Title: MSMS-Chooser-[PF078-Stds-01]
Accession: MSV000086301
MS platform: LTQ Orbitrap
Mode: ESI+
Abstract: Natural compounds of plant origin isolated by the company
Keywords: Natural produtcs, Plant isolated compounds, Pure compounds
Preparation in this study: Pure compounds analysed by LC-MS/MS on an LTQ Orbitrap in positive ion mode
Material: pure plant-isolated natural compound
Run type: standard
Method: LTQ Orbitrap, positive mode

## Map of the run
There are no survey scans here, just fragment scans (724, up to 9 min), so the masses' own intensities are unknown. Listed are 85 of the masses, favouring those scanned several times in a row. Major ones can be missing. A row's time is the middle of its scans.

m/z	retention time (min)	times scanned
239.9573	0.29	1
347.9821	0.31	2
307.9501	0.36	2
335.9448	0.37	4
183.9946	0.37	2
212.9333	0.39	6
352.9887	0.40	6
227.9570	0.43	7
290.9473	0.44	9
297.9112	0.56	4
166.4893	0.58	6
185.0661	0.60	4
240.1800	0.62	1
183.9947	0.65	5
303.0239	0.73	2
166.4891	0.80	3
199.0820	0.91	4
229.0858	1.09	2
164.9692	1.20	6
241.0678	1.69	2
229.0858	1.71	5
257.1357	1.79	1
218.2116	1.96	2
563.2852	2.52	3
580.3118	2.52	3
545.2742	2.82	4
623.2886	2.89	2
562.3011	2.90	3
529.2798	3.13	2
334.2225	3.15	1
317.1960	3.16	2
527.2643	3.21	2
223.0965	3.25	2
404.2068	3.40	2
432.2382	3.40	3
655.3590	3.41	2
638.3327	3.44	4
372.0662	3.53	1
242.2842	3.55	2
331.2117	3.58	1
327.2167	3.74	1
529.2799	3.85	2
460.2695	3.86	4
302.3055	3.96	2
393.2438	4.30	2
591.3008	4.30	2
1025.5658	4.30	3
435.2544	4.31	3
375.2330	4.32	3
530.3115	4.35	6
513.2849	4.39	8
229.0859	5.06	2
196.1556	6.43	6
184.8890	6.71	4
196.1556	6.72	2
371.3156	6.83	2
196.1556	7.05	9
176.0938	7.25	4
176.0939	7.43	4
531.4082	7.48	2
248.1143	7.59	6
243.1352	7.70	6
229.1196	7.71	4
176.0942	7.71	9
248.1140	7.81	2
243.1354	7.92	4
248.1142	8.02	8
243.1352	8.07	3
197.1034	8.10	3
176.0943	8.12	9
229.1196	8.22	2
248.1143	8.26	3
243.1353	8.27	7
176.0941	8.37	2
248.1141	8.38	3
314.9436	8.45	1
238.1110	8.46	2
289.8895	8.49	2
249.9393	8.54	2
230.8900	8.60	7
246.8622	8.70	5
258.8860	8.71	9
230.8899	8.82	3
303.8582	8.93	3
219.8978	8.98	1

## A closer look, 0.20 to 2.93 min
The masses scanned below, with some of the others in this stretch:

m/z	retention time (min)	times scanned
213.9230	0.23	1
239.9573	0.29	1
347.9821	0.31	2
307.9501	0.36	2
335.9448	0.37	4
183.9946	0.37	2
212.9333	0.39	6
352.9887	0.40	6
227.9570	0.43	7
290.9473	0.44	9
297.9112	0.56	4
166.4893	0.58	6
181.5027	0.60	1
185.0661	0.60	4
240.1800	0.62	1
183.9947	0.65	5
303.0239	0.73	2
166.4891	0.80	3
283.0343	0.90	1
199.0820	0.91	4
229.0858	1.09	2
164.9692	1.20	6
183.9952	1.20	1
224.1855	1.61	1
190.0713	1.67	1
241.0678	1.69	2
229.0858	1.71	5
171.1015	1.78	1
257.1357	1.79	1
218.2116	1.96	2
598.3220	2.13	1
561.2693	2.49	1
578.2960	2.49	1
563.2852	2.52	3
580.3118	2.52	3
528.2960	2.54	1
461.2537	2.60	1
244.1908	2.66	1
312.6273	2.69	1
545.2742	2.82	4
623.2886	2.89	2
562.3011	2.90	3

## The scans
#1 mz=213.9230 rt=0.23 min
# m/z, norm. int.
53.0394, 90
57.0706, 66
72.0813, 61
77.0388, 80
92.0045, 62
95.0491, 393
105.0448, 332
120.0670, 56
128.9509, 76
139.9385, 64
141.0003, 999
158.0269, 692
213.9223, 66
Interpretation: Formula: undetermined. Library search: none.

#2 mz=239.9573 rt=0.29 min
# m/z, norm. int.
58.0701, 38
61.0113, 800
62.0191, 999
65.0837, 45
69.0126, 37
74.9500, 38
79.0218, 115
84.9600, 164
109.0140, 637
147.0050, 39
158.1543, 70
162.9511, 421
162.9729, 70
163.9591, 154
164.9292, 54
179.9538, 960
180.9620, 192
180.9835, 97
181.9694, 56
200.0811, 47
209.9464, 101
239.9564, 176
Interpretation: Mass differences fit CH2O to 209.9464. Formula: undetermined. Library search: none.

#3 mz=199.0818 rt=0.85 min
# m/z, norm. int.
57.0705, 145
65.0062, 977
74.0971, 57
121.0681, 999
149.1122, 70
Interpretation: Formula: undetermined. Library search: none.

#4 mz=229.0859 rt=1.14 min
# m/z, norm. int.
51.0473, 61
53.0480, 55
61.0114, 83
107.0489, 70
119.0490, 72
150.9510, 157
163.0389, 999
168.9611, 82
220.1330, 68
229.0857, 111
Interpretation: Likely formula C14H12O3 ([M+H]+, ion C14H13O3+). Estimated probability 0.77. Likely class: Coumarins and derivatives.
Ranked candidates for C14H12O3 [M+H]+: 7-(2-methylbut-3-yn-2-yloxy)chromen-2-one, C#CC(C)(C)Oc1ccc2ccc(=O)oc2c1 0.09; 7-(3-methylbuta-1,2-dienoxy)chromen-2-one, CC(C)=C=COc1ccc2ccc(=O)oc2c1 0.05; not listed 0.86
Peak formulas, by exact mass: m/z 229.0857 C14H13O3+ (precursor); m/z 163.0389 C9H7O3+ (loss of C5H6); m/z 119.0490 C8H7O+; m/z 107.0489 C7H7O+

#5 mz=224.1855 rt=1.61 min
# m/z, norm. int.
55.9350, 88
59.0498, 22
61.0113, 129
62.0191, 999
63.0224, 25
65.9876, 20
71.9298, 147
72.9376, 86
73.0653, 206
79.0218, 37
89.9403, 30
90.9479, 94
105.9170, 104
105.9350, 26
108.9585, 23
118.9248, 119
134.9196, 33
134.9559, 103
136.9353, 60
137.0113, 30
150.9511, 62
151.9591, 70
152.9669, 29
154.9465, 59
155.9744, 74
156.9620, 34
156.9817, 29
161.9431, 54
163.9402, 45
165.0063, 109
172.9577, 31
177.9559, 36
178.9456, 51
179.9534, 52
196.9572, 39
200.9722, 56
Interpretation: Ion formula probably C10H26NO4+. This spectrum alone may not be enough to confirm it. Much of the strong signal is not assigned to this ion.

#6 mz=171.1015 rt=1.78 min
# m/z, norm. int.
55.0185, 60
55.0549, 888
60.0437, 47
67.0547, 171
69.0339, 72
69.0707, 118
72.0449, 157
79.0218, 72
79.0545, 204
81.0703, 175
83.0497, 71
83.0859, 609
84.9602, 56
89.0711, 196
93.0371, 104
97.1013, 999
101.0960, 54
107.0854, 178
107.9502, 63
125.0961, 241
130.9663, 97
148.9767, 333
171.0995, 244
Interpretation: Composition C9H15O3+; not identified further. Estimated probability 1.00. Likely class: Lactones.
Peak formulas, by exact mass: m/z 125.0961 C8H13O+ (loss of CH2O2); m/z 107.0854 C8H11+ (loss of CH2O2 + H2O); m/z 101.0960 C6H13O+ (loss of C3H2O2); m/z 97.1013 C7H13+ (loss of C2H2O3); m/z 83.0859 C6H11+ (loss of C3H4O3); m/z 83.0497 C5H7O+ (loss of C4H8O2); m/z 81.0703 C6H9+ (loss of C3H6O3); m/z 79.0545 C6H7+ (loss of C3H8O3); m/z 69.0707 C5H9+; m/z 69.0339 C4H5O+; m/z 67.0547 C5H7+; m/z 55.0549 C4H7+; m/z 55.0185 C3H3O+

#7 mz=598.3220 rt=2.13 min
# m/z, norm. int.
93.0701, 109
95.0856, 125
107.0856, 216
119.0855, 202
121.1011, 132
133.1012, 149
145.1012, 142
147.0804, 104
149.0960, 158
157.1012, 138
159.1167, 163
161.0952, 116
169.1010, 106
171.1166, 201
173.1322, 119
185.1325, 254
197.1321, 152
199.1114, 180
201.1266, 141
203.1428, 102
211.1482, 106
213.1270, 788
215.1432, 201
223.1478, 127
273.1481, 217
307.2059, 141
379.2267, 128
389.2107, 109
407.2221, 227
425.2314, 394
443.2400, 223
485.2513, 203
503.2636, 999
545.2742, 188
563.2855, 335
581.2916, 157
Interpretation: Ion formula probably C30H48NO11+. Estimated probability 0.60.
Peak formulas, by exact mass: m/z 581.2916 C30H45O11+ (loss of NH3); m/z 563.2855 C30H43O10+ (loss of H2O + NH3); m/z 545.2742 C30H41O9+ (loss of 2 H2O + NH3); m/z 503.2636 C28H39O8+; m/z 485.2513 C28H37O7+; m/z 307.2059 C22H27O+; m/z 273.1481 C17H21O3+; m/z 223.1478 C17H19+; m/z 215.1432 C15H19O+; m/z 213.1270 C15H17O+; m/z 211.1482 C16H19+; m/z 203.1428 C14H19O+; m/z 201.1266 C14H17O+; m/z 199.1114 C14H15O+; m/z 197.1321 C15H17+; m/z 185.1325 C14H17+; m/z 173.1322 C13H17+; m/z 171.1166 C13H15+; m/z 169.1010 C13H13+; m/z 161.0952 C11H13O+; m/z 159.1167 C12H15+; m/z 157.1012 C12H13+; m/z 149.0960 C10H13O+; m/z 147.0804 C10H11O+; m/z 145.1012 C11H13+; m/z 133.1012 C10H13+; m/z 121.1011 C9H13+; m/z 119.0855 C9H11+; m/z 107.0856 C8H11+; m/z 95.0856 C7H11+; m/z 93.0701 C7H9+

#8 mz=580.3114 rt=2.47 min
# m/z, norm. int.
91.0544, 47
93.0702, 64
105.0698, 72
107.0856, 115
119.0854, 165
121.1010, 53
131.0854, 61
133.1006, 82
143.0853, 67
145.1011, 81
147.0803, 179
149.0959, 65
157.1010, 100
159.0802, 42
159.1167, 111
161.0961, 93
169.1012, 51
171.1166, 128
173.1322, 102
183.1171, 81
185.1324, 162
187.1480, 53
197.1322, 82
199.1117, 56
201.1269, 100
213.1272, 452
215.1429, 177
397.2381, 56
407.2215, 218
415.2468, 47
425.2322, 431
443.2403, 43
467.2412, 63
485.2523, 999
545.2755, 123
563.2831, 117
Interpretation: Likely formula C30H42O10 ([M+NH4]+, ion C30H46NO10+). Estimated probability 1.00.
Peak formulas, by exact mass: m/z 563.2831 C30H43O10+ (loss of NH3); m/z 545.2755 C30H41O9+ (loss of H2O + NH3); m/z 485.2523 C28H37O7+; m/z 467.2412 C28H35O6+; m/z 443.2403 C26H35O6+; m/z 415.2468 C25H35O5+; m/z 397.2381 C25H33O4+; m/z 215.1429 C15H19O+; m/z 213.1272 C15H17O+; m/z 201.1269 C14H17O+; m/z 199.1117 C14H15O+; m/z 197.1322 C15H17+; m/z 187.1480 C14H19+; m/z 185.1324 C14H17+; m/z 183.1171 C14H15+; m/z 173.1322 C13H17+; m/z 171.1166 C13H15+; m/z 169.1012 C13H13+; m/z 161.0961 C11H13O+; m/z 159.1167 C12H15+; m/z 159.0802 C11H11O+; m/z 157.1010 C12H13+; m/z 149.0959 C10H13O+; m/z 147.0803 C10H11O+; m/z 145.1011 C11H13+; m/z 143.0853 C11H11+; m/z 133.1006 C10H13+; m/z 131.0854 C10H11+; m/z 121.1010 C9H13+; m/z 119.0854 C9H11+; m/z 107.0856 C8H11+; m/z 105.0698 C8H9+; m/z 93.0702 C7H9+; m/z 91.0544 C7H7+

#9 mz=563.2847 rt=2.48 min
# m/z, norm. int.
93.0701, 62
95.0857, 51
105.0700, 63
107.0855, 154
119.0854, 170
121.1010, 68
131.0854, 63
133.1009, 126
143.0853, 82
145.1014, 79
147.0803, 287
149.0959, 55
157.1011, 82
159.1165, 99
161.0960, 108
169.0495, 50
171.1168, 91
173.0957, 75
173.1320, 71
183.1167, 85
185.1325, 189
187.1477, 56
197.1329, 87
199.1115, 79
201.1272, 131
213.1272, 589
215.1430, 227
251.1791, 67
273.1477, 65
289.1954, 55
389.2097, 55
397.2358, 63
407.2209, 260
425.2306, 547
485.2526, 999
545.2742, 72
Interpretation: Comes out with scan 8, and the two masses fit one molecule, C30H42O10, as [M+NH4]+ there and [M+H]+ here. The ion is then C30H43O10+.
Peak formulas, by exact mass: m/z 545.2742 C30H41O9+ (loss of H2O); m/z 485.2526 C28H37O7+ (loss of C2H6O3); m/z 425.2306 C26H33O5+; m/z 397.2358 C25H33O4+; m/z 289.1954 C22H25+; m/z 273.1477 C17H21O3+; m/z 251.1791 C19H23+; m/z 215.1430 C15H19O+; m/z 213.1272 C15H17O+; m/z 201.1272 C14H17O+; m/z 199.1115 C14H15O+; m/z 197.1329 C15H17+; m/z 187.1477 C14H19+; m/z 185.1325 C14H17+; m/z 183.1167 C14H15+; m/z 173.1320 C13H17+; m/z 173.0957 C12H13O+; m/z 171.1168 C13H15+; m/z 169.0495 C8H9O4+; m/z 161.0960 C11H13O+; m/z 159.1165 C12H15+; m/z 157.1011 C12H13+; m/z 149.0959 C10H13O+; m/z 147.0803 C10H11O+; m/z 145.1014 C11H13+; m/z 143.0853 C11H11+; m/z 133.1009 C10H13+; m/z 131.0854 C10H11+; m/z 121.1010 C9H13+; m/z 119.0854 C9H11+; m/z 107.0855 C8H11+; m/z 105.0700 C8H9+; m/z 95.0857 C7H11+; m/z 93.0701 C7H9+

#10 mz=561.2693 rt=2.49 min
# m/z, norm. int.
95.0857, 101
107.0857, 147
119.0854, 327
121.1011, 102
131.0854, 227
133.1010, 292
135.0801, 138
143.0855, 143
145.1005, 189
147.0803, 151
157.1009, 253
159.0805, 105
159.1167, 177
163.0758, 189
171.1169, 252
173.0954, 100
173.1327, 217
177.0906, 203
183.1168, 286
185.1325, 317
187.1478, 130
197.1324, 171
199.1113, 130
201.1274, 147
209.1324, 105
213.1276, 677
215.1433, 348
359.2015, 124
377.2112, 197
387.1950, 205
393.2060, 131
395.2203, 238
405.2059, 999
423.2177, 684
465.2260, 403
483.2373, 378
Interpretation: Ion formula probably C30H41O10+. Estimated probability 0.85.
Ranked candidates for C30H40O10 [M+H]+: CC(=O)OC1CC(O)C23COCC1(C)C2CC(O)C1(C)C2C(O)CC(c4ccoc4)C2(C)C(OC(C)=O)C(=O)C13 0.08; Penisimplicin A, C=C1CC2C3(C)CCC(=O)C(C)(C)C3C(OC(C)=O)C(OC(C)=O)C2(C)C2C(=O)OC(C)(C(=O)OC)C(=O)C12C 0.08; not listed 0.84
Peak formulas, by exact mass: m/z 483.2373 C28H35O7+ (loss of C2H6O3); m/z 465.2260 C28H33O6+; m/z 423.2177 C26H31O5+; m/z 395.2203 C25H31O4+; m/z 393.2060 C25H29O4+; m/z 377.2112 C25H29O3+; m/z 215.1433 C15H19O+; m/z 213.1276 C15H17O+; m/z 209.1324 C16H17+; m/z 201.1274 C14H17O+; m/z 199.1113 C14H15O+; m/z 197.1324 C15H17+; m/z 187.1478 C14H19+; m/z 185.1325 C14H17+; m/z 183.1168 C14H15+; m/z 177.0906 C11H13O2+; m/z 173.1327 C13H17+; m/z 173.0954 C12H13O+; m/z 171.1169 C13H15+; m/z 163.0758 C10H11O2+; m/z 159.1167 C12H15+; m/z 159.0805 C11H11O+; m/z 157.1009 C12H13+; m/z 147.0803 C10H11O+; m/z 145.1005 C11H13+; m/z 143.0855 C11H11+; m/z 135.0801 C9H11O+; m/z 133.1010 C10H13+; m/z 131.0854 C10H11+; m/z 121.1011 C9H13+; m/z 119.0854 C9H11+; m/z 107.0857 C8H11+; m/z 95.0857 C7H11+

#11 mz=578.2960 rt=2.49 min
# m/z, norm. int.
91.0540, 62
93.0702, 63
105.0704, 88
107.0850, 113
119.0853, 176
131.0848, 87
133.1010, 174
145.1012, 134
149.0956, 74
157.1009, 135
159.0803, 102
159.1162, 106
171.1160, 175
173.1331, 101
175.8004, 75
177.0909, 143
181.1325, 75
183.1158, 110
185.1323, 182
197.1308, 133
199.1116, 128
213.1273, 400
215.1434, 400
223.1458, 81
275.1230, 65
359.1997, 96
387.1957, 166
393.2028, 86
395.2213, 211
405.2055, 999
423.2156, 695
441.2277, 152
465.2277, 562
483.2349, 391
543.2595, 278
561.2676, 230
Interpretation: Likely formula C30H40O10 ([M+NH4]+, ion C30H44NO10+). Estimated probability 0.99.
Ranked candidates for C30H40O10 [M+NH4]+: CC(=O)OC1CC(O)C23COCC1(C)C2CC(O)C1(C)C2C(O)CC(c4ccoc4)C2(C)C(OC(C)=O)C(=O)C13 0.07; CC(=O)OC1CC(O)C23COC(O)C1(C)C2CC(O)C1(C)C3CC(OC(C)=O)C2(C)C(c3ccoc3)CC3OC321 0.05; not listed 0.88
Peak formulas, by exact mass: m/z 561.2676 C30H41O10+ (loss of NH3); m/z 543.2595 C30H39O9+ (loss of H2O + NH3); m/z 483.2349 C28H35O7+; m/z 465.2277 C28H33O6+; m/z 441.2277 C26H33O6+; m/z 395.2213 C25H31O4+; m/z 215.1434 C15H19O+; m/z 213.1273 C15H17O+; m/z 199.1116 C14H15O+; m/z 185.1323 C14H17+; m/z 183.1158 C14H15+; m/z 177.0909 C11H13O2+; m/z 173.1331 C13H17+; m/z 171.1160 C13H15+; m/z 159.1162 C12H15+; m/z 159.0803 C11H11O+; m/z 157.1009 C12H13+; m/z 149.0956 C10H13O+; m/z 145.1012 C11H13+; m/z 133.1010 C10H13+; m/z 131.0848 C10H11+; m/z 119.0853 C9H11+; m/z 107.0850 C8H11+; m/z 105.0704 C8H9+; m/z 93.0702 C7H9+; m/z 91.0540 C7H7+

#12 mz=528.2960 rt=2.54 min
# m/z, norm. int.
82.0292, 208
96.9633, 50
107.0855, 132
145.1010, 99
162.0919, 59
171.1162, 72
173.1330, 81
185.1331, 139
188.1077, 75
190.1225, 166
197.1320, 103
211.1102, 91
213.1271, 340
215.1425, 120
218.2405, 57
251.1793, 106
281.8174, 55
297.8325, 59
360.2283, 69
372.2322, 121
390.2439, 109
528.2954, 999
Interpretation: By mass alone: 173.1330 C13H17+, 171.1162 C13H15+, 145.1010 C11H13+, 107.0855 C8H11+, 82.0292 C4H4NO+. Tentative formulas, best first: C31H43KN3O2+, score 0.41. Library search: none.

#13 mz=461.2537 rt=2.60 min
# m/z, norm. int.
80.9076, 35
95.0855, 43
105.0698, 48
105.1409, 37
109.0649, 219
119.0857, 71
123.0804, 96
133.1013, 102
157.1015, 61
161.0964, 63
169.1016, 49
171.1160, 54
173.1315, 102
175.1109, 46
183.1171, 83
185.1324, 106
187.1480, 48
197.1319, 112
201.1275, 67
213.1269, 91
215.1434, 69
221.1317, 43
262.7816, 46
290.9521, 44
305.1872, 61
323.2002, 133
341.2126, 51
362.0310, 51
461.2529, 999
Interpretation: Ion formula probably C26H37O7+. Estimated probability 0.60.
Peak formulas, by exact mass: m/z 461.2529 C26H37O7+ (precursor); m/z 341.2126 C22H29O3+; m/z 323.2002 C22H27O2+; m/z 221.1317 C17H17+; m/z 215.1434 C15H19O+; m/z 213.1269 C15H17O+; m/z 201.1275 C14H17O+; m/z 197.1319 C15H17+; m/z 187.1480 C14H19+; m/z 185.1324 C14H17+; m/z 183.1171 C14H15+; m/z 175.1109 C12H15O+; m/z 173.1315 C13H17+; m/z 171.1160 C13H15+; m/z 169.1016 C13H13+; m/z 161.0964 C11H13O+; m/z 157.1015 C12H13+; m/z 133.1013 C10H13+; m/z 123.0804 C8H11O+; m/z 119.0857 C9H11+; m/z 109.0649 C7H9O+; m/z 105.0698 C8H9+; m/z 95.0855 C7H11+

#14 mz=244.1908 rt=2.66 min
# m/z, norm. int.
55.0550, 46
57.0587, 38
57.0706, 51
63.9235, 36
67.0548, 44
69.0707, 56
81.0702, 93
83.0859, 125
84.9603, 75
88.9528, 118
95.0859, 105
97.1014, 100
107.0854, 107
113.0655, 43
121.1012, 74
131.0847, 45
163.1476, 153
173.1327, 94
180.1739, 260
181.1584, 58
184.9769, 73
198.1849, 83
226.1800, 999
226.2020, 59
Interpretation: Likely formula C13H25NO3 ([M+H]+, ion C13H26NO3+). Estimated probability 0.95. Likely class: Fatty Acyls.
Ranked candidates for C13H25NO3 [M+H]+: 13-amino-13-oxotridecanoic acid, NC(=O)CCCCCCCCCCCC(=O)O (in silico) 0.21; not listed 0.79
Peak formulas, by exact mass: m/z 226.1800 C13H24NO2+ (loss of H2O); m/z 198.1849 C12H24NO+ (loss of CH2O2); m/z 181.1584 C12H21O+ (loss of CH5NO2); m/z 180.1739 C12H22N+ (loss of CH2O2 + H2O); m/z 173.1327 C13H17+; m/z 163.1476 C12H19+; m/z 131.0847 C10H11+; m/z 121.1012 C9H13+; m/z 107.0854 C8H11+; m/z 97.1014 C7H13+; m/z 95.0859 C7H11+; m/z 83.0859 C6H11+; m/z 81.0702 C6H9+; m/z 69.0707 C5H9+; m/z 67.0548 C5H7+; m/z 57.0706 C4H9+; m/z 55.0550 C4H7+

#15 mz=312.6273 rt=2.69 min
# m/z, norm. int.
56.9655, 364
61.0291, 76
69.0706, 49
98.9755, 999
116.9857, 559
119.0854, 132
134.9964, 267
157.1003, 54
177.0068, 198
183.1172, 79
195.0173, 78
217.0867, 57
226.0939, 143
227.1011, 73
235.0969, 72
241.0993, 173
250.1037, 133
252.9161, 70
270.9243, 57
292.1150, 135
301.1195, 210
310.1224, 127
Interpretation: By mass alone: 61.0291 C2H5O2+. Formula: undetermined. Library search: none.

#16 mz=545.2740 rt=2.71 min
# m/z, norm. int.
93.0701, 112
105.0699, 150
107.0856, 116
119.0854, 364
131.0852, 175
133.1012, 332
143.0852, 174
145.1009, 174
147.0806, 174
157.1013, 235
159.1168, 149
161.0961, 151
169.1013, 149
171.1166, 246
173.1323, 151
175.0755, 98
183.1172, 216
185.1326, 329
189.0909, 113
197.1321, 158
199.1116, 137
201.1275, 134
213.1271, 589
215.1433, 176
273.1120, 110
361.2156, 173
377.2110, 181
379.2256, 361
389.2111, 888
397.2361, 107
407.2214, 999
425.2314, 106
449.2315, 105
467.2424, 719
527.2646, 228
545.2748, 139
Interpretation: Likely formula C30H40O9 ([M+H]+, ion C30H41O9+). Estimated probability 0.96.
Peak formulas, by exact mass: m/z 545.2748 C30H41O9+ (precursor); m/z 527.2646 C30H39O8+ (loss of H2O); m/z 467.2424 C28H35O6+ (loss of C2H6O3); m/z 449.2315 C28H33O5+; m/z 425.2314 C26H33O5+; m/z 407.2214 C26H31O4+; m/z 397.2361 C25H33O4+; m/z 379.2256 C25H31O3+; m/z 377.2110 C25H29O3+; m/z 361.2156 C25H29O2+; m/z 273.1120 C16H17O4+; m/z 215.1433 C15H19O+; m/z 213.1271 C15H17O+; m/z 201.1275 C14H17O+; m/z 199.1116 C14H15O+; m/z 197.1321 C15H17+; m/z 189.0909 C12H13O2+; m/z 185.1326 C14H17+; m/z 183.1172 C14H15+; m/z 175.0755 C11H11O2+; m/z 173.1323 C13H17+; m/z 171.1166 C13H15+; m/z 169.1013 C13H13+; m/z 161.0961 C11H13O+; m/z 159.1168 C12H15+; m/z 157.1013 C12H13+; m/z 147.0806 C10H11O+; m/z 145.1009 C11H13+; m/z 143.0852 C11H11+; m/z 133.1012 C10H13+; m/z 131.0852 C10H11+; m/z 119.0854 C9H11+; m/z 107.0856 C8H11+; m/z 105.0699 C8H9+; m/z 93.0701 C7H9+

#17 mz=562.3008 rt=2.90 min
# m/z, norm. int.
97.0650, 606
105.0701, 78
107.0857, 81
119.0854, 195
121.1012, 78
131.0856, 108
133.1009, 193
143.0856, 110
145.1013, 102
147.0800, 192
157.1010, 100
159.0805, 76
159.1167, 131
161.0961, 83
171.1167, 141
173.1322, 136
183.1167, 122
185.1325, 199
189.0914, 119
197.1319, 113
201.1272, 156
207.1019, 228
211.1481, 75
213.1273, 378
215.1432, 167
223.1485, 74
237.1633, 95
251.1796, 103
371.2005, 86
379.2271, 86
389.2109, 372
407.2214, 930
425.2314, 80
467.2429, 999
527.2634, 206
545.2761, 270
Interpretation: Comes out with scan 16, and the two masses fit one molecule, C30H40O9, as [M+H]+ there and [M+NH4]+ here. So this ion is probably C30H44NO9+.
Peak formulas, by exact mass: m/z 545.2761 C30H41O9+ (loss of NH3); m/z 527.2634 C30H39O8+ (loss of H2O + NH3); m/z 467.2429 C28H35O6+; m/z 425.2314 C26H33O5+; m/z 379.2271 C25H31O3+; m/z 251.1796 C19H23+; m/z 237.1633 C18H21+; m/z 223.1485 C17H19+; m/z 215.1432 C15H19O+; m/z 213.1273 C15H17O+; m/z 211.1481 C16H19+; m/z 207.1019 C12H15O3+; m/z 201.1272 C14H17O+; m/z 197.1319 C15H17+; m/z 189.0914 C12H13O2+; m/z 185.1325 C14H17+; m/z 183.1167 C14H15+; m/z 173.1322 C13H17+; m/z 171.1167 C13H15+; m/z 161.0961 C11H13O+; m/z 159.1167 C12H15+; m/z 159.0805 C11H11O+; m/z 157.1010 C12H13+; m/z 147.0800 C10H11O+; m/z 145.1013 C11H13+; m/z 143.0856 C11H11+; m/z 133.1009 C10H13+; m/z 131.0856 C10H11+; m/z 121.1012 C9H13+; m/z 119.0854 C9H11+; m/z 107.0857 C8H11+; m/z 105.0701 C8H9+; m/z 97.0650 C6H9O+

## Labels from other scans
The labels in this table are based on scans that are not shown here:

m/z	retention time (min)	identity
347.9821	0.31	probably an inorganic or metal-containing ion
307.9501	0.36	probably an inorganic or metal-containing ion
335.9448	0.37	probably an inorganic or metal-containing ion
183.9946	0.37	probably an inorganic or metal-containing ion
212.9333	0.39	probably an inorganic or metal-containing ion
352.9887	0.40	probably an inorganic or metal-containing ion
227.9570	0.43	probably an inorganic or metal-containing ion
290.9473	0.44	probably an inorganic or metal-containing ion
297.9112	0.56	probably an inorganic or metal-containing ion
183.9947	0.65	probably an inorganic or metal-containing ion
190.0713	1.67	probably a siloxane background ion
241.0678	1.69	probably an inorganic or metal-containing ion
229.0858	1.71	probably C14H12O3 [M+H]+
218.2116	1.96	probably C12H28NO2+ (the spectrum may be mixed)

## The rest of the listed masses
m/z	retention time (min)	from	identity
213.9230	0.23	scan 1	no label
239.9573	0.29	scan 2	no label
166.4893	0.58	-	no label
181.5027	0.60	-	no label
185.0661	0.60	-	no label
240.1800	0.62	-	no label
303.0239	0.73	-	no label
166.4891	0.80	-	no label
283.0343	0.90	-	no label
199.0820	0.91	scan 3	no label
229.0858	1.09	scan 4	probably C14H12O3 [M+H]+
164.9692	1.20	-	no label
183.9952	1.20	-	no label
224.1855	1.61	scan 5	tentatively C10H26NO4+ (the spectrum may be mixed)
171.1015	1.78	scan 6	C9H15O3+
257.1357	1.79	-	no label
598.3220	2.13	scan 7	tentatively C30H48NO11+
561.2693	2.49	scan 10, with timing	probably [M+H]+ of the molecule that gives 578.2960 (C30H40O10)
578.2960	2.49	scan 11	probably C30H40O10 [M+NH4]+
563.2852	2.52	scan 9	probably C30H42O10 [M+H]+
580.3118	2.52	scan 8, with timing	probably [M+NH4]+ of the molecule that gives 563.2852 (C30H42O10)
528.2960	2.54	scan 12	no label
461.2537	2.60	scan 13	tentatively C26H37O7+
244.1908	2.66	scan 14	probably C13H25NO3 [M+H]+
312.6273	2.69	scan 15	no label
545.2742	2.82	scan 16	probably C30H40O9 [M+H]+
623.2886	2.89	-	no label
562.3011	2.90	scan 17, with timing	probably [M+NH4]+ of the molecule that gives 545.2742 (C30H40O9)

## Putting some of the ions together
- At 2.49 min, 2 masses probably come from one molecule, C30H40O10: 578.2960 [M+NH4]+ and 561.2693 [M+H]+.
- At 2.52 min, 2 masses probably come from one molecule, C30H42O10: 563.2852 [M+H]+ and 580.3118 [M+NH4]+.
- At 2.82 min, 2 masses probably come from one molecule, C30H40O9: 545.2742 [M+H]+ and 562.3011 [M+NH4]+.